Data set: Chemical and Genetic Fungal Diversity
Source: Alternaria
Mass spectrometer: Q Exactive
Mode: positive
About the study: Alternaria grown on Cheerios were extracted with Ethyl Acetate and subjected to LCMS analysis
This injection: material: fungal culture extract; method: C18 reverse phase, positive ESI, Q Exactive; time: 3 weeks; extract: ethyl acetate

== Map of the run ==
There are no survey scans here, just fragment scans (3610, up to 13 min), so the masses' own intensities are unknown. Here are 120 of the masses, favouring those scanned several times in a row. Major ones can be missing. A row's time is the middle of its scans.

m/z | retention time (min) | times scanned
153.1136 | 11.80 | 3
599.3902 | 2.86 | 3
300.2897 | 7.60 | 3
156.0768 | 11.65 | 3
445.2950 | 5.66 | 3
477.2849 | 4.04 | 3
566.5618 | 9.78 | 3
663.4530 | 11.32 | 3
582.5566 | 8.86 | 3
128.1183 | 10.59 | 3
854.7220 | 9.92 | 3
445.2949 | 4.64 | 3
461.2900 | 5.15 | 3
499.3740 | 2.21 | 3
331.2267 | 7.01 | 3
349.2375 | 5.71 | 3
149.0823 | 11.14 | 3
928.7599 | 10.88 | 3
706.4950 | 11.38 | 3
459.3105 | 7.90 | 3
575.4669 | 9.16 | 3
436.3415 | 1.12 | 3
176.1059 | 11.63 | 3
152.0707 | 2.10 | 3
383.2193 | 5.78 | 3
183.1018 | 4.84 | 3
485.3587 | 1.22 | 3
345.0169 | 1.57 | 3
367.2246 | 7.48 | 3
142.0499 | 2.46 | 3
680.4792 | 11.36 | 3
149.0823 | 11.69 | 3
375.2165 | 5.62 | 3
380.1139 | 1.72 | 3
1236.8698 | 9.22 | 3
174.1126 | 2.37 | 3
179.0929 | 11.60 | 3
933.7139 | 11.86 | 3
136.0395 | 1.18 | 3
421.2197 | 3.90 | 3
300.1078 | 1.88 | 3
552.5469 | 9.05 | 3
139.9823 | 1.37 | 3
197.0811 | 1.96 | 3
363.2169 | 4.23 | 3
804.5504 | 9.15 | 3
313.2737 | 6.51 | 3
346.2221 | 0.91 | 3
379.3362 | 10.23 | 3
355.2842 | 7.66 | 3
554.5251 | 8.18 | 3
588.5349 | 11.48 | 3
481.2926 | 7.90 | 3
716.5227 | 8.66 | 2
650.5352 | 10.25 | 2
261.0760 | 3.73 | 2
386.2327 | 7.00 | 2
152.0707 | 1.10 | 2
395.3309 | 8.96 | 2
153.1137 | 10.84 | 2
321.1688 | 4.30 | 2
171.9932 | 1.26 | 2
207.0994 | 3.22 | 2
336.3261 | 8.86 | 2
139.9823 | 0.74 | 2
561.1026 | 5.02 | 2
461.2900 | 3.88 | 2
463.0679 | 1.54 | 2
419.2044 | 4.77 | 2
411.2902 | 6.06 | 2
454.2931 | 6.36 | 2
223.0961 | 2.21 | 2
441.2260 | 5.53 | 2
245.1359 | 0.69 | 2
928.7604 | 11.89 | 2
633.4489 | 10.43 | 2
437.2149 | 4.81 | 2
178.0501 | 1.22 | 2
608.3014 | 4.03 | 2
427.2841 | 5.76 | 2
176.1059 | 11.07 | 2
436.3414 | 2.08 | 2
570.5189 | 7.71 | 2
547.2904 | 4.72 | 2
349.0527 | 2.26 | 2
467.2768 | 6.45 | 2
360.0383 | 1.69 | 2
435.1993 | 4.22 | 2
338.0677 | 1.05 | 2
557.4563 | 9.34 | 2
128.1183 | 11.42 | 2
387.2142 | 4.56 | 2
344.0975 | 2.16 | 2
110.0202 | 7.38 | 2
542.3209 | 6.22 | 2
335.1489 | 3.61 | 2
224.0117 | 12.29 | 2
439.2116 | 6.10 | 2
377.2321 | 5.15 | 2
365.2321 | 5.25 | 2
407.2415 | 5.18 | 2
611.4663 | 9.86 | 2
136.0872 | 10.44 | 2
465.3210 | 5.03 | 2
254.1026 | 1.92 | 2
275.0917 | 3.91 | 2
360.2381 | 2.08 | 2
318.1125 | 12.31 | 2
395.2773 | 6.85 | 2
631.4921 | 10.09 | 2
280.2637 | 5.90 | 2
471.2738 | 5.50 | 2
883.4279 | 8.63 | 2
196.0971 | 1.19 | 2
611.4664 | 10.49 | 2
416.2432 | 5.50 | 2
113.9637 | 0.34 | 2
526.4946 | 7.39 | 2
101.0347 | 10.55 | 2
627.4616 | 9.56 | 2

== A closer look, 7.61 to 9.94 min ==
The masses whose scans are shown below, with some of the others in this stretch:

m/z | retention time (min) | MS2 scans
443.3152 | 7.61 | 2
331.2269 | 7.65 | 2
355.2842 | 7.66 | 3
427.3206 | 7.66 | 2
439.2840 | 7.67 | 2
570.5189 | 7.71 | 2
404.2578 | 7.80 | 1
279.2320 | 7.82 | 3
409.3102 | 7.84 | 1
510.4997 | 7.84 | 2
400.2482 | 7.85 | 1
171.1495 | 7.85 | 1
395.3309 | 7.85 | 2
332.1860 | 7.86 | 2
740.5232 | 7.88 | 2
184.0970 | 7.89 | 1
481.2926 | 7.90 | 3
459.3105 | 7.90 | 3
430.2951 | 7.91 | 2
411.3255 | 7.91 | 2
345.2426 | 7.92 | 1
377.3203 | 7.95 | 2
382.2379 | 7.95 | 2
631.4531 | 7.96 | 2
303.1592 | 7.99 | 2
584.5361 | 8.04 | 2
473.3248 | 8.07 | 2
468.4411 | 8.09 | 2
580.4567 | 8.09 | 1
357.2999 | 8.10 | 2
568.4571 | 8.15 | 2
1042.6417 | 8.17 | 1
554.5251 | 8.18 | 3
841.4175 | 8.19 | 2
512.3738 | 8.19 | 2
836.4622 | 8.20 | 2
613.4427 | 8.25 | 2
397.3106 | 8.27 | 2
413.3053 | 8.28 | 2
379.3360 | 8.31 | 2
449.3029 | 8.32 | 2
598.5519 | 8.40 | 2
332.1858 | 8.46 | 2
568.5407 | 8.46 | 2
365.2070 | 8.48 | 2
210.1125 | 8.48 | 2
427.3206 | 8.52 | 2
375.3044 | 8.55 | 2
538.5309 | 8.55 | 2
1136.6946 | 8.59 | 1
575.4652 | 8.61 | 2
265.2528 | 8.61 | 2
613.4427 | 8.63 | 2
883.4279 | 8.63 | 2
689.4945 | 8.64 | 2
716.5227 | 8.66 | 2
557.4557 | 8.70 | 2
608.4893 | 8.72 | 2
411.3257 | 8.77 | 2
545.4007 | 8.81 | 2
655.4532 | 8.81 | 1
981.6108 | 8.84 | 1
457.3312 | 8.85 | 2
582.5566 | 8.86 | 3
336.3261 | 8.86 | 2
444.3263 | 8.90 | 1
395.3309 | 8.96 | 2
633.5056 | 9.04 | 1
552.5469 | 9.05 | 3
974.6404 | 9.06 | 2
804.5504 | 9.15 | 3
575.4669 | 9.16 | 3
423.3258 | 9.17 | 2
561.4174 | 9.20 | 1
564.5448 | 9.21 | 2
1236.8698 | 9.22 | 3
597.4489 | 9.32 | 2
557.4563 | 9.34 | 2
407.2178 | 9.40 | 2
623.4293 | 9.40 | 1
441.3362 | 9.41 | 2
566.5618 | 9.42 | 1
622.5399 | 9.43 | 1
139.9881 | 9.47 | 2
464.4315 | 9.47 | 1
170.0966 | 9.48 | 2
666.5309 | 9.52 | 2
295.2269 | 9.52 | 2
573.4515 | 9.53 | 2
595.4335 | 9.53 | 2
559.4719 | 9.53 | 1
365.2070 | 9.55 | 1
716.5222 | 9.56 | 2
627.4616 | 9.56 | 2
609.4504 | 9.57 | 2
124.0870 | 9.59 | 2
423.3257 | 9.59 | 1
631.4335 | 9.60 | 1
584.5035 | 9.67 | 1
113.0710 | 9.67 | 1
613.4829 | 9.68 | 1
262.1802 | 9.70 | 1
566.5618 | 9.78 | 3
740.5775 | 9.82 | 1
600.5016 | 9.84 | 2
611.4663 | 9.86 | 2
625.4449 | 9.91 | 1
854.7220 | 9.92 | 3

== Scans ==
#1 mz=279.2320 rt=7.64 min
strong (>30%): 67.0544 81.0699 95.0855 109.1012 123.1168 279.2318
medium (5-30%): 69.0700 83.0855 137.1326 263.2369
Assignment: The ion is C18H31O2+. Confidence 1.00. Class: Fatty Acyls.
Peak assignments: 67.0544 = C5H7+; 69.0700 = C5H9+; 81.0699 = C6H9+ loss of C12H22O2; 83.0855 = C6H11+ loss of C12H20O2; 95.0855 = C7H11+ loss of C11H20O2; 109.1012 = C8H13+ loss of C10H18O2; 123.1168 = C9H15+ loss of C9H16O2; 137.1326 = C10H17+ loss of C8H14O2; 279.2318 = C18H31O2+ precursor

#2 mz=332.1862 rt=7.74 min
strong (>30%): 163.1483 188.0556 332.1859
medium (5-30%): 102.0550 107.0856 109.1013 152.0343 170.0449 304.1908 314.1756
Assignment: The ion is C19H26NO4+. Confidence 1.00.
Peak assignments: 102.0550 = C4H8NO2+; 107.0856 = C8H11+; 109.1013 = C8H13+; 152.0343 = C7H6NO3+ loss of C12H20O; 163.1483 = C12H19+ loss of C7H7NO4; 170.0449 = C7H8NO4+ loss of C12H18; 304.1908 = C18H26NO3+ loss of CO; 314.1756 = C19H24NO3+ loss of H2O; 332.1859 = C19H26NO4+ precursor

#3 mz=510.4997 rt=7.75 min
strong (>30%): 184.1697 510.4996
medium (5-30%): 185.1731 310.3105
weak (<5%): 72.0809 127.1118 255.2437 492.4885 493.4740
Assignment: Likely formula C31H63N3O2 ([M+H]+, ion C31H64N3O2+). Confidence 0.98.
Ranked candidates for C31H63N3O2 [M+H]+: CCCCCCCCCCCCCCCC(=O)NCCCCNCCCNC(=O)CCCCCCC (in silico) (0.20); something else (0.80)
Peak assignments: 127.1118 = C8H15O+; 184.1697 = C11H22NO+; 310.3105 = C20H40NO+; 510.4996 = C31H64N3O2+ precursor

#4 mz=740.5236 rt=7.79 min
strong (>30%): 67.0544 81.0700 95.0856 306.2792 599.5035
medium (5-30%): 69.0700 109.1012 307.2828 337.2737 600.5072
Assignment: [M+H]+ of PE 36:4, C41H74NO8P (rule-based lipid annotation).
Peak assignments: 67.0544 = C5H7+; 69.0700 = C5H9+; 81.0700 = C6H9+; 95.0856 = C7H11+; 109.1012 = C8H13+; 306.2792 = C20H36NO+; 337.2737 = C21H37O3+; 599.5035 = C39H67O4+ loss of C2H8NO4P

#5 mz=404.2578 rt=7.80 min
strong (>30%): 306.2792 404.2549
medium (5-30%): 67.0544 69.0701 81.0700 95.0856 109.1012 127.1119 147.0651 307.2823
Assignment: Tentative composition C27H34NO2+. This ion alone may not settle the call.

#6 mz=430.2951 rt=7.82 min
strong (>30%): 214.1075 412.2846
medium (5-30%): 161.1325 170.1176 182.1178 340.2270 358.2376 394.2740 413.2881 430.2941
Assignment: Level 2: C26H39NO4 | [M+H]+ | CCC(C)c1c(O)c(C(=O)C2C3C(C)CC(C)CC3C=CC2C2(C)OC2C)c(O)n1C.
Peak assignments: 161.1325 = C12H17+; 170.1176 = C9H16NO2+; 182.1178 = C10H16NO2+; 214.1075 = C10H16NO4+; 340.2270 = C22H30NO2+ loss of C4H10O2; 358.2376 = C22H32NO3+ loss of C4H8O; 394.2740 = C26H36NO2+ loss of 2 H2O; 412.2846 = C26H38NO3+ loss of H2O; 430.2941 = C26H40NO4+ precursor

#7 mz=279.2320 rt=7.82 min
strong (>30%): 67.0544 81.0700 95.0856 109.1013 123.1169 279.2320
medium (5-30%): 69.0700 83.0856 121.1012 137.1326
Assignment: The ion is C18H31O2+. Confidence 1.00. Class: Fatty Acyls.
Peak assignments: 67.0544 = C5H7+; 69.0700 = C5H9+; 81.0700 = C6H9+ loss of C12H22O2; 83.0856 = C6H11+ loss of C12H20O2; 95.0856 = C7H11+ loss of C11H20O2; 109.1013 = C8H13+ loss of C10H18O2; 123.1169 = C9H15+ loss of C9H16O2; 137.1326 = C10H17+ loss of C8H14O2; 279.2320 = C18H31O2+ precursor

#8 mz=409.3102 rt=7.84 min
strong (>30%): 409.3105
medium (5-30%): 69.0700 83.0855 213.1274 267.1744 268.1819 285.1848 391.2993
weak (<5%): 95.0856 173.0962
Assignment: Tentative composition C28H41O2+. Confidence 0.81. Class: Steroids and steroid derivatives.
Peak assignments: 69.0700 = C5H9+; 83.0855 = C6H11+; 95.0856 = C7H11+; 173.0962 = C12H13O+; 213.1274 = C15H17O+ loss of C13H24O; 267.1744 = C19H23O+ loss of C9H18O; 268.1819 = C19H24O+•; 285.1848 = C19H25O2+ loss of C9H16; 391.2993 = C28H39O+ loss of H2O; 409.3105 = C28H41O2+ precursor

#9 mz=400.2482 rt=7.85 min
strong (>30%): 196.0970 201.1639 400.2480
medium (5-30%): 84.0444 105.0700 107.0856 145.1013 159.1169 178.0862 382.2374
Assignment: Putatively Altersetin (C24H33NO4, [M+H]+): CC=CC=CC1C=CC2CC(C)CCC2C1(C)C(O)=C1C(=O)C(C(C)O)N=C1O Ambiguous: CC=CC=CC1C=CC2CC(C)CCC2C1(C)C(=O)c1c(O)[nH]c(C(C)O)c1O fits too. (Organoheterocyclic compounds / Pyrrolines).
Peak assignments: 84.0444 = C4H6NO+; 105.0700 = C8H9+; 107.0856 = C8H11+; 145.1013 = C11H13+; 159.1169 = C12H15+; 178.0862 = C10H12NO2+; 196.0970 = C10H14NO3+; 201.1639 = C15H21+ loss of C9H13NO4; 382.2374 = C24H32NO3+ loss of H2O; 400.2480 = C24H34NO4+ precursor

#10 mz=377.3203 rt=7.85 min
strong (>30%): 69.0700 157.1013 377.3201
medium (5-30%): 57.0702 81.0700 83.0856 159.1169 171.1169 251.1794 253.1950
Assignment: The ion is C28H41+. Confidence 0.99.
Peak assignments: 57.0702 = C4H9+; 69.0700 = C5H9+; 81.0700 = C6H9+; 83.0856 = C6H11+; 157.1013 = C12H13+; 159.1169 = C12H15+; 171.1169 = C13H15+; 251.1794 = C19H23+ loss of C9H18; 253.1950 = C19H25+ loss of C9H16; 377.3201 = C28H41+ precursor

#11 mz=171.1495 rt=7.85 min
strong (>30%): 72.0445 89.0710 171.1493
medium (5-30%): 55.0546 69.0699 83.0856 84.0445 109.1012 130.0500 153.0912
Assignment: Likely formula C9H18N2O ([M+H]+, ion C9H19N2O+). Confidence 0.94.
Ranked candidates for C9H18N2O [M+H]+: 3-Cyclohexyl-1,1-dimethylurea, CN(C)C(=O)NC1CCCCC1 (0.14); something else (0.86)
Peak assignments: 55.0546 = C4H7+ loss of C5H12N2O; 69.0699 = C5H9+ loss of C4H10N2O; 72.0445 = C3H6NO+ loss of C6H13N; 83.0856 = C6H11+ loss of C3H8N2O; 84.0445 = C4H6NO+ loss of C5H13N; 89.0710 = C3H9N2O+ loss of C6H10; 109.1012 = C8H13+ loss of CH6N2O; 171.1493 = C9H19N2O+ precursor

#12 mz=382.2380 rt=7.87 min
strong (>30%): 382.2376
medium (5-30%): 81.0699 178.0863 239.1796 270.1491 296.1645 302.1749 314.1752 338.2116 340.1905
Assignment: The ion is C24H32NO3+. Confidence 1.00.
Peak assignments: 81.0699 = C6H9+; 178.0863 = C10H12NO2+; 239.1796 = C18H23+ loss of C6H9NO3; 270.1491 = C17H20NO2+ loss of C7H12O; 296.1645 = C19H22NO2+ loss of C5H10O; 302.1749 = C18H24NO3+ loss of C6H8; 314.1752 = C19H24NO3+ loss of C5H8; 338.2116 = C22H28NO2+ loss of C2H4O; 340.1905 = C21H26NO3+ loss of C3H6; 382.2376 = C24H32NO3+ precursor

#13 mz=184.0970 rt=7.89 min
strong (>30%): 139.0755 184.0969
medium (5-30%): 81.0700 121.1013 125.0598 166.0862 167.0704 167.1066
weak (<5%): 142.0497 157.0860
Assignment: Likely formula C9H13NO3 ([M+H]+, ion C9H14NO3+). Confidence 0.90.
Ranked candidates for C9H13NO3 [M+H]+: 3-Aipta, CC(=O)C1=C(O)C(C(C)C)NC1=O (0.15); something else (0.85)
Peak assignments: 81.0700 = C6H9+ loss of C3H5NO3; 125.0598 = C7H9O2+ loss of C2H5NO; 139.0755 = C8H11O2+ loss of CH3NO; 142.0497 = C6H8NO3+ loss of C3H6; 157.0860 = C8H13O3+ loss of HCN; 166.0862 = C9H12NO2+ loss of H2O; 167.0704 = C9H11O3+ loss of NH3; 184.0969 = C9H14NO3+ precursor

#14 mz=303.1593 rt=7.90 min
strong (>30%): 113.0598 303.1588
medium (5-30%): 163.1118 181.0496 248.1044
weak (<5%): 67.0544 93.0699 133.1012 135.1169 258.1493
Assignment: The ion is C18H23O4+. Confidence 0.98.
Peak assignments: 67.0544 = C5H7+; 93.0699 = C7H9+; 113.0598 = C6H9O2+ loss of C12H14O2; 133.1012 = C10H13+ loss of C8H10O4; 135.1169 = C10H15+ loss of C8H8O4; 163.1118 = C11H15O+ loss of C7H8O3; 181.0496 = C9H9O4+ loss of C9H14; 248.1044 = C14H16O4+•; 303.1588 = C18H23O4+ precursor

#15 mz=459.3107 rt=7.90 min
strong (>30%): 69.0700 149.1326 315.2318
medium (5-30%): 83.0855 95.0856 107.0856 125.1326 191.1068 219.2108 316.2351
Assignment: The ion is C28H43O5+. Confidence 0.98. Class: Prenol lipids.
Peak assignments: 69.0700 = C5H9+; 83.0855 = C6H11+; 95.0856 = C7H11+; 107.0856 = C8H11+; 125.1326 = C9H17+; 149.1326 = C11H17+; 191.1068 = C12H15O2+; 219.2108 = C16H27+; 315.2318 = C21H31O2+ loss of C7H12O3

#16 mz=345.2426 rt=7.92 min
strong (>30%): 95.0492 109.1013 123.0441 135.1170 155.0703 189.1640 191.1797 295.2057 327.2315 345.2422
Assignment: The ion is C22H33O3+. Confidence 1.00. Class: Prenol lipids.
Peak assignments: 95.0492 = C6H7O+; 109.1013 = C8H13+; 123.0441 = C7H7O2+; 135.1170 = C10H15+; 155.0703 = C8H11O3+ loss of C14H22; 189.1640 = C14H21+ loss of C8H12O3; 191.1797 = C14H23+ loss of C8H10O3; 295.2057 = C21H27O+; 327.2315 = C22H31O2+ loss of H2O; 345.2422 = C22H33O3+ precursor

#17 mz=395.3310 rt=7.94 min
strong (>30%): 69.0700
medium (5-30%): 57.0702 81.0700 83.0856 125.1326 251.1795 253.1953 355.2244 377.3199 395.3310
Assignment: Likely formula C28H42O ([M+H]+, ion C28H43O+). Confidence 0.76. Class: Steroids and steroid derivatives.
Ranked candidates: CC(C)C(C)C=CC(C)C1CC=C2C3=C(CCC21C)C1(C)CCC(O)CC1=CC3 as [M+H]+ (0.34); Cerevisterol, CC(C)C(C)C=CC(C)C1CCC2C3=CC(O)C4(O)CC(O)CCC4(C)C3CCC21C as [M+H-2H2O]+ (0.14); something else (0.52)
Peak assignments: 57.0702 = C4H9+; 69.0700 = C5H9+; 81.0700 = C6H9+; 83.0856 = C6H11+; 125.1326 = C9H17+; 251.1795 = C19H23+ loss of C9H20O; 253.1953 = C19H25+ loss of C9H18O; 377.3199 = C28H41+ loss of H2O; 395.3310 = C28H43O+ precursor

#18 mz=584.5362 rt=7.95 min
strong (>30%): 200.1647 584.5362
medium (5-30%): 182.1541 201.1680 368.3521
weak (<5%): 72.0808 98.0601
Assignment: The ion is C34H70N3O4+. This ion alone may not settle the call. Confidence 0.91.
Peak assignments: 182.1541 = C11H20NO+; 200.1647 = C11H22NO2+; 368.3521 = C23H46NO2+; 584.5362 = C34H70N3O4+ precursor

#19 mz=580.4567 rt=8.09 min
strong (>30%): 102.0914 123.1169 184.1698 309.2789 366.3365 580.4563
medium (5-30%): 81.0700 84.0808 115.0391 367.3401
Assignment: Tentative composition C34H62NO6+. Confidence 0.88.
Peak assignments: 81.0700 = C6H9+; 84.0808 = C5H10N+; 102.0914 = C5H12NO+; 115.0391 = C5H7O3+; 123.1169 = C9H15+; 184.1698 = C11H22NO+; 309.2789 = C20H37O2+; 366.3365 = C23H44NO2+; 580.4563 = C34H62NO6+ precursor

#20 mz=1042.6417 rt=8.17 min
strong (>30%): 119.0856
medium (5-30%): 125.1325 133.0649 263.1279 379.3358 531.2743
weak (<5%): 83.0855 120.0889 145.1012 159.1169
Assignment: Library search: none. No confident formula. Fragments with one fitting formula: 125.1325 C9H17+, 119.0856 C9H11+.

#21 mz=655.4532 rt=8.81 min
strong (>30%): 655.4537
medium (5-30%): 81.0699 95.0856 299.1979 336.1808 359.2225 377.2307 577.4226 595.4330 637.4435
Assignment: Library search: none. No confident formula. Losses from the precursor: H2O to 637.4435, C2H4O2 to 595.4330. Fragments with one fitting formula: 95.0856 C7H11+, 81.0699 C6H9+.

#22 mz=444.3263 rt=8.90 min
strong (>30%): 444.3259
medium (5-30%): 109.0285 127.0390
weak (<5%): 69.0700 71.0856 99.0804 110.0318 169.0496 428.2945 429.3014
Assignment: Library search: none. No confident formula. Fragments with one fitting formula: 169.0496 C8H9O4+, 127.0390 C6H7O3+, 109.0285 C6H5O2+, 99.0804 C6H11O+, 71.0856 C5H11+, 69.0700 C5H9+.

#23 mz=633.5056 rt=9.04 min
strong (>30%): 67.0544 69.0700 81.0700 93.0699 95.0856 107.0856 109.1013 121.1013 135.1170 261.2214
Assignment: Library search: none. Formula candidates: C34H69N2O8+, score 0.45. Fragments with one fitting formula: 135.1170 C10H15+, 109.1013 C8H13+, 107.0856 C8H11+, 95.0856 C7H11+, 93.0699 C7H9+, 81.0700 C6H9+, 69.0700 C5H9+, 67.0544 C5H7+.

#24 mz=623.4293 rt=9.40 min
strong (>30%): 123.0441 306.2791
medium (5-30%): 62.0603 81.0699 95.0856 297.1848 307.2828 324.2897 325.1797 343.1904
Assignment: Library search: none. No confident formula. Fragments with one fitting formula: 123.0441 C7H7O2+, 95.0856 C7H11+, 81.0699 C6H9+, 62.0603 C2H8NO+.

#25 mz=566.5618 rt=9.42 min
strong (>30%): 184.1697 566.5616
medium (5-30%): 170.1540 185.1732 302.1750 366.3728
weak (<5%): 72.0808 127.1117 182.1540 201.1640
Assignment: Likely formula C35H71N3O2 ([M+H]+, ion C35H72N3O2+). Confidence 0.88. Class: Fatty Acyls.
Ranked candidates for C35H71N3O2 [M+H]+: CCCCCCCCCCCCCCCCCCCC(=O)NCCCCNCCCNC(=O)CCCCCCC (in silico) (0.14); something else (0.86)
Peak assignments: 127.1117 = C8H15O+; 170.1540 = C10H20NO+; 184.1697 = C11H22NO+; 366.3728 = C24H48NO+; 566.5616 = C35H72N3O2+ precursor

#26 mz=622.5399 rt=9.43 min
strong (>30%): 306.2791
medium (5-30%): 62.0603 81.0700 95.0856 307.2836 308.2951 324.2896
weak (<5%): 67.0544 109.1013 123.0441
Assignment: The ion is C38H72NO5+. Confidence 0.95. Class: Fatty Acyls.
Peak assignments: 62.0603 = C2H8NO+; 81.0700 = C6H9+; 95.0856 = C7H11+; 123.0441 = C7H7O2+; 306.2791 = C20H36NO+; 308.2951 = C20H38NO+; 324.2896 = C20H38NO2+

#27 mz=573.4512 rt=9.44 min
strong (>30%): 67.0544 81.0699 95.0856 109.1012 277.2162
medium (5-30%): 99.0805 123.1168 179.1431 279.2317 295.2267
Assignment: Tentative composition C36H61O5+. Confidence 0.55.
Peak assignments: 67.0544 = C5H7+; 81.0699 = C6H9+; 95.0856 = C7H11+; 99.0805 = C6H11O+; 109.1012 = C8H13+; 123.1168 = C9H15+; 179.1431 = C12H19O+; 277.2162 = C18H29O2+; 279.2317 = C18H31O2+; 295.2267 = C18H31O3+

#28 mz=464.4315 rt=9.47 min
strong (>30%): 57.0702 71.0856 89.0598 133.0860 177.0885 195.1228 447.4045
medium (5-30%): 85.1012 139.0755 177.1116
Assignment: Likely formula C26H54O5 ([M+NH4]+, ion C26H58NO5+). Confidence 0.98.
Ranked candidates for C26H54O5 [M+NH4]+: 2-[2-[2-(2-octadecoxyethoxy)ethoxy]ethoxy]ethanol, CCCCCCCCCCCCCCCCCCOCCOCCOCCOCCO (0.46); something else (0.54)
Peak assignments: 57.0702 = C4H9+; 71.0856 = C5H11+; 85.1012 = C6H13+; 139.0755 = C8H11O2+; 195.1228 = C8H19O5+; 447.4045 = C26H55O5+ loss of NH3

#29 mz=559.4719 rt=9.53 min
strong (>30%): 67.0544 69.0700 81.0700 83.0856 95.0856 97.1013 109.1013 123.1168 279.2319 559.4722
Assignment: Tentative composition C36H63O4+. Confidence 0.82.
Peak assignments: 67.0544 = C5H7+; 69.0700 = C5H9+; 81.0700 = C6H9+; 83.0856 = C6H11+; 95.0856 = C7H11+; 97.1013 = C7H13+; 109.1013 = C8H13+; 123.1168 = C9H15+; 279.2319 = C18H31O2+; 559.4722 = C36H63O4+ precursor

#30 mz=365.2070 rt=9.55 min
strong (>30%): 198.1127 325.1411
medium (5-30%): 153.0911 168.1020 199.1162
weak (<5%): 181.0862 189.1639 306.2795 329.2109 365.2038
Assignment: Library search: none. No confident formula. Fragments with one fitting formula: 168.1020 C9H14NO2+, 153.0911 C9H13O2+.

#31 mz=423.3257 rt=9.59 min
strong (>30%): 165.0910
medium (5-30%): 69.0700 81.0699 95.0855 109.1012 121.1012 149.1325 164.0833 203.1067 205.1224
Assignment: The ion is C29H43O2+. Confidence 1.00. Class: Prenol lipids.
Peak assignments: 69.0700 = C5H9+; 81.0699 = C6H9+; 95.0855 = C7H11+; 109.1012 = C8H13+; 149.1325 = C11H17+; 164.0833 = C10H12O2+•; 165.0910 = C10H13O2+; 203.1067 = C13H15O2+; 205.1224 = C13H17O2+

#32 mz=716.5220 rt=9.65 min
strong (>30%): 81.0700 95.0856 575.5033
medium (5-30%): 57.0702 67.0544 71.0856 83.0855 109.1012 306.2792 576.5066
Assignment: PE 34:2, C39H74NO8P, [M+H]+; phosphatidylethanolamine by its class-specific fragments. Sum composition; the individual chains are not resolved.
Peak assignments: 57.0702 = C4H9+; 67.0544 = C5H7+; 71.0856 = C5H11+; 81.0700 = C6H9+; 83.0855 = C6H11+; 95.0856 = C7H11+; 109.1012 = C8H13+; 306.2792 = C20H36NO+; 575.5033 = C37H67O4+ loss of C2H8NO4P

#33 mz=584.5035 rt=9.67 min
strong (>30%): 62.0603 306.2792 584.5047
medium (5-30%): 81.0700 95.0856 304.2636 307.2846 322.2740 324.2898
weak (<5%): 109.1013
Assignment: Likely formula C38H65NO3 ([M+H]+, ion C38H66NO3+). Confidence 0.71.
Ranked candidates for C38H65NO3 [M+H]+: CCC=CCC=CCC=CCCCCCCCC(=O)OCCNC(=O)CCCCCCCC=CCC=CCCCCC (in silico) (0.10); CCC=CCC=CCC=CCCCCCCCC(=O)N(CCO)C(=O)CCCCCCCC=CCC=CCCCCC (in silico) (0.05); something else (0.85)
Peak assignments: 62.0603 = C2H8NO+; 81.0700 = C6H9+; 95.0856 = C7H11+; 109.1013 = C8H13+; 304.2636 = C20H34NO+; 306.2792 = C20H36NO+; 322.2740 = C20H36NO2+; 324.2898 = C20H38NO2+; 584.5047 = C38H66NO3+ precursor

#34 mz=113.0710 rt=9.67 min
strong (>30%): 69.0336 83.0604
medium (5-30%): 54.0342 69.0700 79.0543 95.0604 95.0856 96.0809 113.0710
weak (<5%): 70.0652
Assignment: Likely formula C5H8N2O ([M+H]+, ion C5H9N2O+). Confidence 0.91.
Ranked candidates for C5H8N2O [M+H]+: 2H-pyrimidin-1-ylmethanol, OCN1C=CC=NC1 (0.28); something else (0.72)
Peak assignments: 54.0342 = C3H4N+ loss of C2H5NO; 69.0336 = C4H5O+ loss of CH4N2; 70.0652 = C4H8N+ loss of HNCO; 83.0604 = C4H7N2+ loss of CH2O; 95.0604 = C5H7N2+ loss of H2O; 113.0710 = C5H9N2O+ precursor

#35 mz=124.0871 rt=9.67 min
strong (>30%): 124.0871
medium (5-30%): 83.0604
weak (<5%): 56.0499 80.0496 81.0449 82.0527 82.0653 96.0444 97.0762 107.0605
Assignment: The ion is C6H10N3+. Confidence 1.00.
Peak assignments: 56.0499 = C3H6N+ loss of C3H4N2; 80.0496 = C5H6N+ loss of CH4N2; 81.0449 = C4H5N2+ loss of C2H5N; 82.0653 = C5H8N+ loss of CH2N2; 83.0604 = C4H7N2+ loss of C2H3N; 97.0762 = C5H9N2+ loss of HCN; 107.0605 = C6H7N2+ loss of NH3; 124.0871 = C6H10N3+ precursor

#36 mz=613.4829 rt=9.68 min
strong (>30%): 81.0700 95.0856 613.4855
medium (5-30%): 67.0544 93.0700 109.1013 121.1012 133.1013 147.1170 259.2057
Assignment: Likely formula C39H64O5 ([M+H]+, ion C39H65O5+). Confidence 0.95. Class: Glycerolipids.
Peak assignments: 67.0544 = C5H7+; 81.0700 = C6H9+; 93.0700 = C7H9+; 95.0856 = C7H11+; 109.1013 = C8H13+; 133.1013 = C10H13+; 147.1170 = C11H15+; 259.2057 = C18H27O+; 613.4855 = C39H65O5+ precursor

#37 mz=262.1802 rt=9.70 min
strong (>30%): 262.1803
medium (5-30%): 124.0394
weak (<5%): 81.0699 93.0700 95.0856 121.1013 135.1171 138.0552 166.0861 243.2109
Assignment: Tentative composition C16H24NO2+. Confidence 0.78.
Peak assignments: 81.0699 = C6H9+ loss of C10H15NO2; 93.0700 = C7H9+ loss of C9H15NO2; 95.0856 = C7H11+ loss of C9H13NO2; 124.0394 = C6H6NO2+ loss of C10H18; 135.1171 = C10H15+ loss of C6H9NO2; 138.0552 = C7H8NO2+ loss of C9H16; 166.0861 = C9H12NO2+ loss of C7H12; 262.1803 = C16H24NO2+ precursor

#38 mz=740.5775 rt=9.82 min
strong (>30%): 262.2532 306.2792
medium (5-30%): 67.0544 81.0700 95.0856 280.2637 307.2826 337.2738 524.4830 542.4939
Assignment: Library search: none. No confident formula. Fragments with one fitting formula: 95.0856 C7H11+, 81.0700 C6H9+, 67.0544 C5H7+.

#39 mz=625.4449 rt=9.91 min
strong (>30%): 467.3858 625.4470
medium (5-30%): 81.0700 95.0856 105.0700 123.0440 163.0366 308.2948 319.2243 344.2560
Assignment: Tentative composition C39H61O6+. A better scan would help confirm this. Confidence 0.69.
Peak assignments: 81.0700 = C6H9+; 95.0856 = C7H11+; 105.0700 = C8H9+; 123.0440 = C7H7O2+; 625.4470 = C39H61O6+ precursor

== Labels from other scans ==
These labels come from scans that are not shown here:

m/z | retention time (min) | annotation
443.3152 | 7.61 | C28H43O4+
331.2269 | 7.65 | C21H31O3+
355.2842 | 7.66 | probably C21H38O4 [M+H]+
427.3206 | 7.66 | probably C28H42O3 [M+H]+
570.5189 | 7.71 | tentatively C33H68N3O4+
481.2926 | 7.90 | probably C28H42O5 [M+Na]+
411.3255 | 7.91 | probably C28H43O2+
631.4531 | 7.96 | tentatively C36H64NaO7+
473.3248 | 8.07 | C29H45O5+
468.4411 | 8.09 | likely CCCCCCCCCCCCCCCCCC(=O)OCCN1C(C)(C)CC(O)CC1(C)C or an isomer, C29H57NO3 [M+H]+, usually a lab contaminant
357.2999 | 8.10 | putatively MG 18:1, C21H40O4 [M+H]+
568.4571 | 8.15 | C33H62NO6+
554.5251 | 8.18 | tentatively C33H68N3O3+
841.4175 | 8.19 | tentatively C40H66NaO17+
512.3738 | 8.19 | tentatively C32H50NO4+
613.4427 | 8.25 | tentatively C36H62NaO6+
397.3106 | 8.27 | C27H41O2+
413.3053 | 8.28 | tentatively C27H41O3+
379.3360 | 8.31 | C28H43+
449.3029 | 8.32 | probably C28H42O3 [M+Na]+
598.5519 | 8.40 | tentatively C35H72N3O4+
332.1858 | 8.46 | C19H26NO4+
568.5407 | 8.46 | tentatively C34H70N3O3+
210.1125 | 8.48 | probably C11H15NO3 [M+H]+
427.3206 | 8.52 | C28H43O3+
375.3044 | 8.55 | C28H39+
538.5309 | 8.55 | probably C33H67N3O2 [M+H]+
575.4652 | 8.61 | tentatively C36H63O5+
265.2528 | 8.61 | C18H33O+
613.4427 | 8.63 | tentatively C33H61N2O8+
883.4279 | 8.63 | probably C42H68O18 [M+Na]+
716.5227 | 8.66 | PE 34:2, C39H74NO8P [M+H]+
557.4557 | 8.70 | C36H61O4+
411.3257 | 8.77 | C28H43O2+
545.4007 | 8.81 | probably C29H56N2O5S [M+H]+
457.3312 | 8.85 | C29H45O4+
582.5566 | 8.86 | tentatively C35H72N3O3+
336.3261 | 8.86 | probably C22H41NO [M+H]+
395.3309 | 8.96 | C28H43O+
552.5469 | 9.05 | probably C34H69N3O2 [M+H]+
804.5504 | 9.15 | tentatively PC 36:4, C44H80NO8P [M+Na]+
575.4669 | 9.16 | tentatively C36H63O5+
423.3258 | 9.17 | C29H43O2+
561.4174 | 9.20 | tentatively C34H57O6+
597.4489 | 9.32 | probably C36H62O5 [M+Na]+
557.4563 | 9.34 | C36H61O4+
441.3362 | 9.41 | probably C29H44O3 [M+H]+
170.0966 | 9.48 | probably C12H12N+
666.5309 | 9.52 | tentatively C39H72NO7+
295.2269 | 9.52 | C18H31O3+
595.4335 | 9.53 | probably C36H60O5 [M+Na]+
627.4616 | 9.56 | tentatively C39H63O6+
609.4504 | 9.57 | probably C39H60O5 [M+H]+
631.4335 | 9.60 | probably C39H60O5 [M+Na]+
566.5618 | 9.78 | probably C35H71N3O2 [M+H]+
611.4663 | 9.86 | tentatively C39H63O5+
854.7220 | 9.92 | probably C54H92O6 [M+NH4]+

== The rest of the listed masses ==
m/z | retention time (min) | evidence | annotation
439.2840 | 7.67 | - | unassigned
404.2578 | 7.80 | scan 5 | tentatively C27H34NO2+
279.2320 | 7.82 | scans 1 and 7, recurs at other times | C18H31O2+ (perhaps background, or a peak's tail)
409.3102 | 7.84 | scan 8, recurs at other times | tentatively C28H41O2+ (perhaps background, or a peak's tail)
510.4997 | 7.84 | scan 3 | probably C31H63N3O2 [M+H]+
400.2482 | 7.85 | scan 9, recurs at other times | putatively Altersetin or an isomer, C24H33NO4 [M+H]+ (perhaps background, or a peak's tail)
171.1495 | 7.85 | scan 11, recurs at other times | probably C9H18N2O [M+H]+ (perhaps background, or a peak's tail)
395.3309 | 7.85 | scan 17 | probably C28H42O [M+H]+
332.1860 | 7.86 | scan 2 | C19H26NO4+
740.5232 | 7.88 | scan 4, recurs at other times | PE 36:4, C41H74NO8P [M+H]+ (perhaps background, or a peak's tail)
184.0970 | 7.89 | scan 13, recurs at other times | probably C9H13NO3 [M+H]+ (perhaps background, or a peak's tail)
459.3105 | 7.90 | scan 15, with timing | probably [M+H]+ of the molecule that gives 481.2926 (C28H42O5)
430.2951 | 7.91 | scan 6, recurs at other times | putatively CCC(C)c1c(O)c(C(=O)C2C3C(C)CC(C)CC3C=CC2C2(C)OC2C)c(O)n1C, C26H39NO4 [M+H]+ (perhaps background, or a peak's tail)
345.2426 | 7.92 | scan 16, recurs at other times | C22H33O3+ (perhaps background, or a peak's tail)
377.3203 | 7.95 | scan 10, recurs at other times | C28H41+ (perhaps background, or a peak's tail)
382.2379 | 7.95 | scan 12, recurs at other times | C24H32NO3+ (perhaps background, or a peak's tail)
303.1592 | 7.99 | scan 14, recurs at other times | C18H23O4+ (perhaps background, or a peak's tail)
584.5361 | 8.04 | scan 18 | probably C34H70N3O4+
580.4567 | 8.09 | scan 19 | tentatively C34H62NO6+
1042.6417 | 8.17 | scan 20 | unassigned
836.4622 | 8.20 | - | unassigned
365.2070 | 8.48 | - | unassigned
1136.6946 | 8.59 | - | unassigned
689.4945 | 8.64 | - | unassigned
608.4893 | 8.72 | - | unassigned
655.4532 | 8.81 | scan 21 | unassigned
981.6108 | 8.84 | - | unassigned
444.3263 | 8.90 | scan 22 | unassigned
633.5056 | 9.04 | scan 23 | unassigned
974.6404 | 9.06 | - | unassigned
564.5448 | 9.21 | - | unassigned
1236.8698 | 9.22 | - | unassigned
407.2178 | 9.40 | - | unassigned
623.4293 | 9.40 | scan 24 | unassigned
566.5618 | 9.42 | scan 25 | probably C35H71N3O2 [M+H]+
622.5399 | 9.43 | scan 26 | C38H72NO5+
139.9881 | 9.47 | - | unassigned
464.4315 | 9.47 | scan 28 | probably C26H54O5 [M+NH4]+
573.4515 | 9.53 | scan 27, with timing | probably [M+H]+ of the molecule that gives 595.4335 (C36H60O5)
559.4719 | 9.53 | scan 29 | tentatively C36H63O4+
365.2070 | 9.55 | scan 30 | unassigned
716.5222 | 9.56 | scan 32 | PE 34:2, C39H74NO8P [M+H]+
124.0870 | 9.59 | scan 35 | C6H10N3+
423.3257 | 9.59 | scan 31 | C29H43O2+
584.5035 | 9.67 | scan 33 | probably C38H65NO3 [M+H]+
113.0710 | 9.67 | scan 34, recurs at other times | probably C5H8N2O [M+H]+ (perhaps background, or a peak's tail)
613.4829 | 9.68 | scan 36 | probably C39H64O5 [M+H]+
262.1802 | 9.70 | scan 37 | tentatively C16H24NO2+
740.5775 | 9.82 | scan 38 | unassigned
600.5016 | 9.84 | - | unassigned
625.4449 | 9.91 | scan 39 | tentatively C39H61O6+

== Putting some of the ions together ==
- At 7.90 min, 2 masses probably come from one molecule, C28H42O5: 481.2926 [M+Na]+ and 459.3105 [M+H]+.
- At 9.53 min, 2 masses probably come from one molecule, C36H60O5: 595.4335 [M+Na]+ and 573.4515 [M+H]+.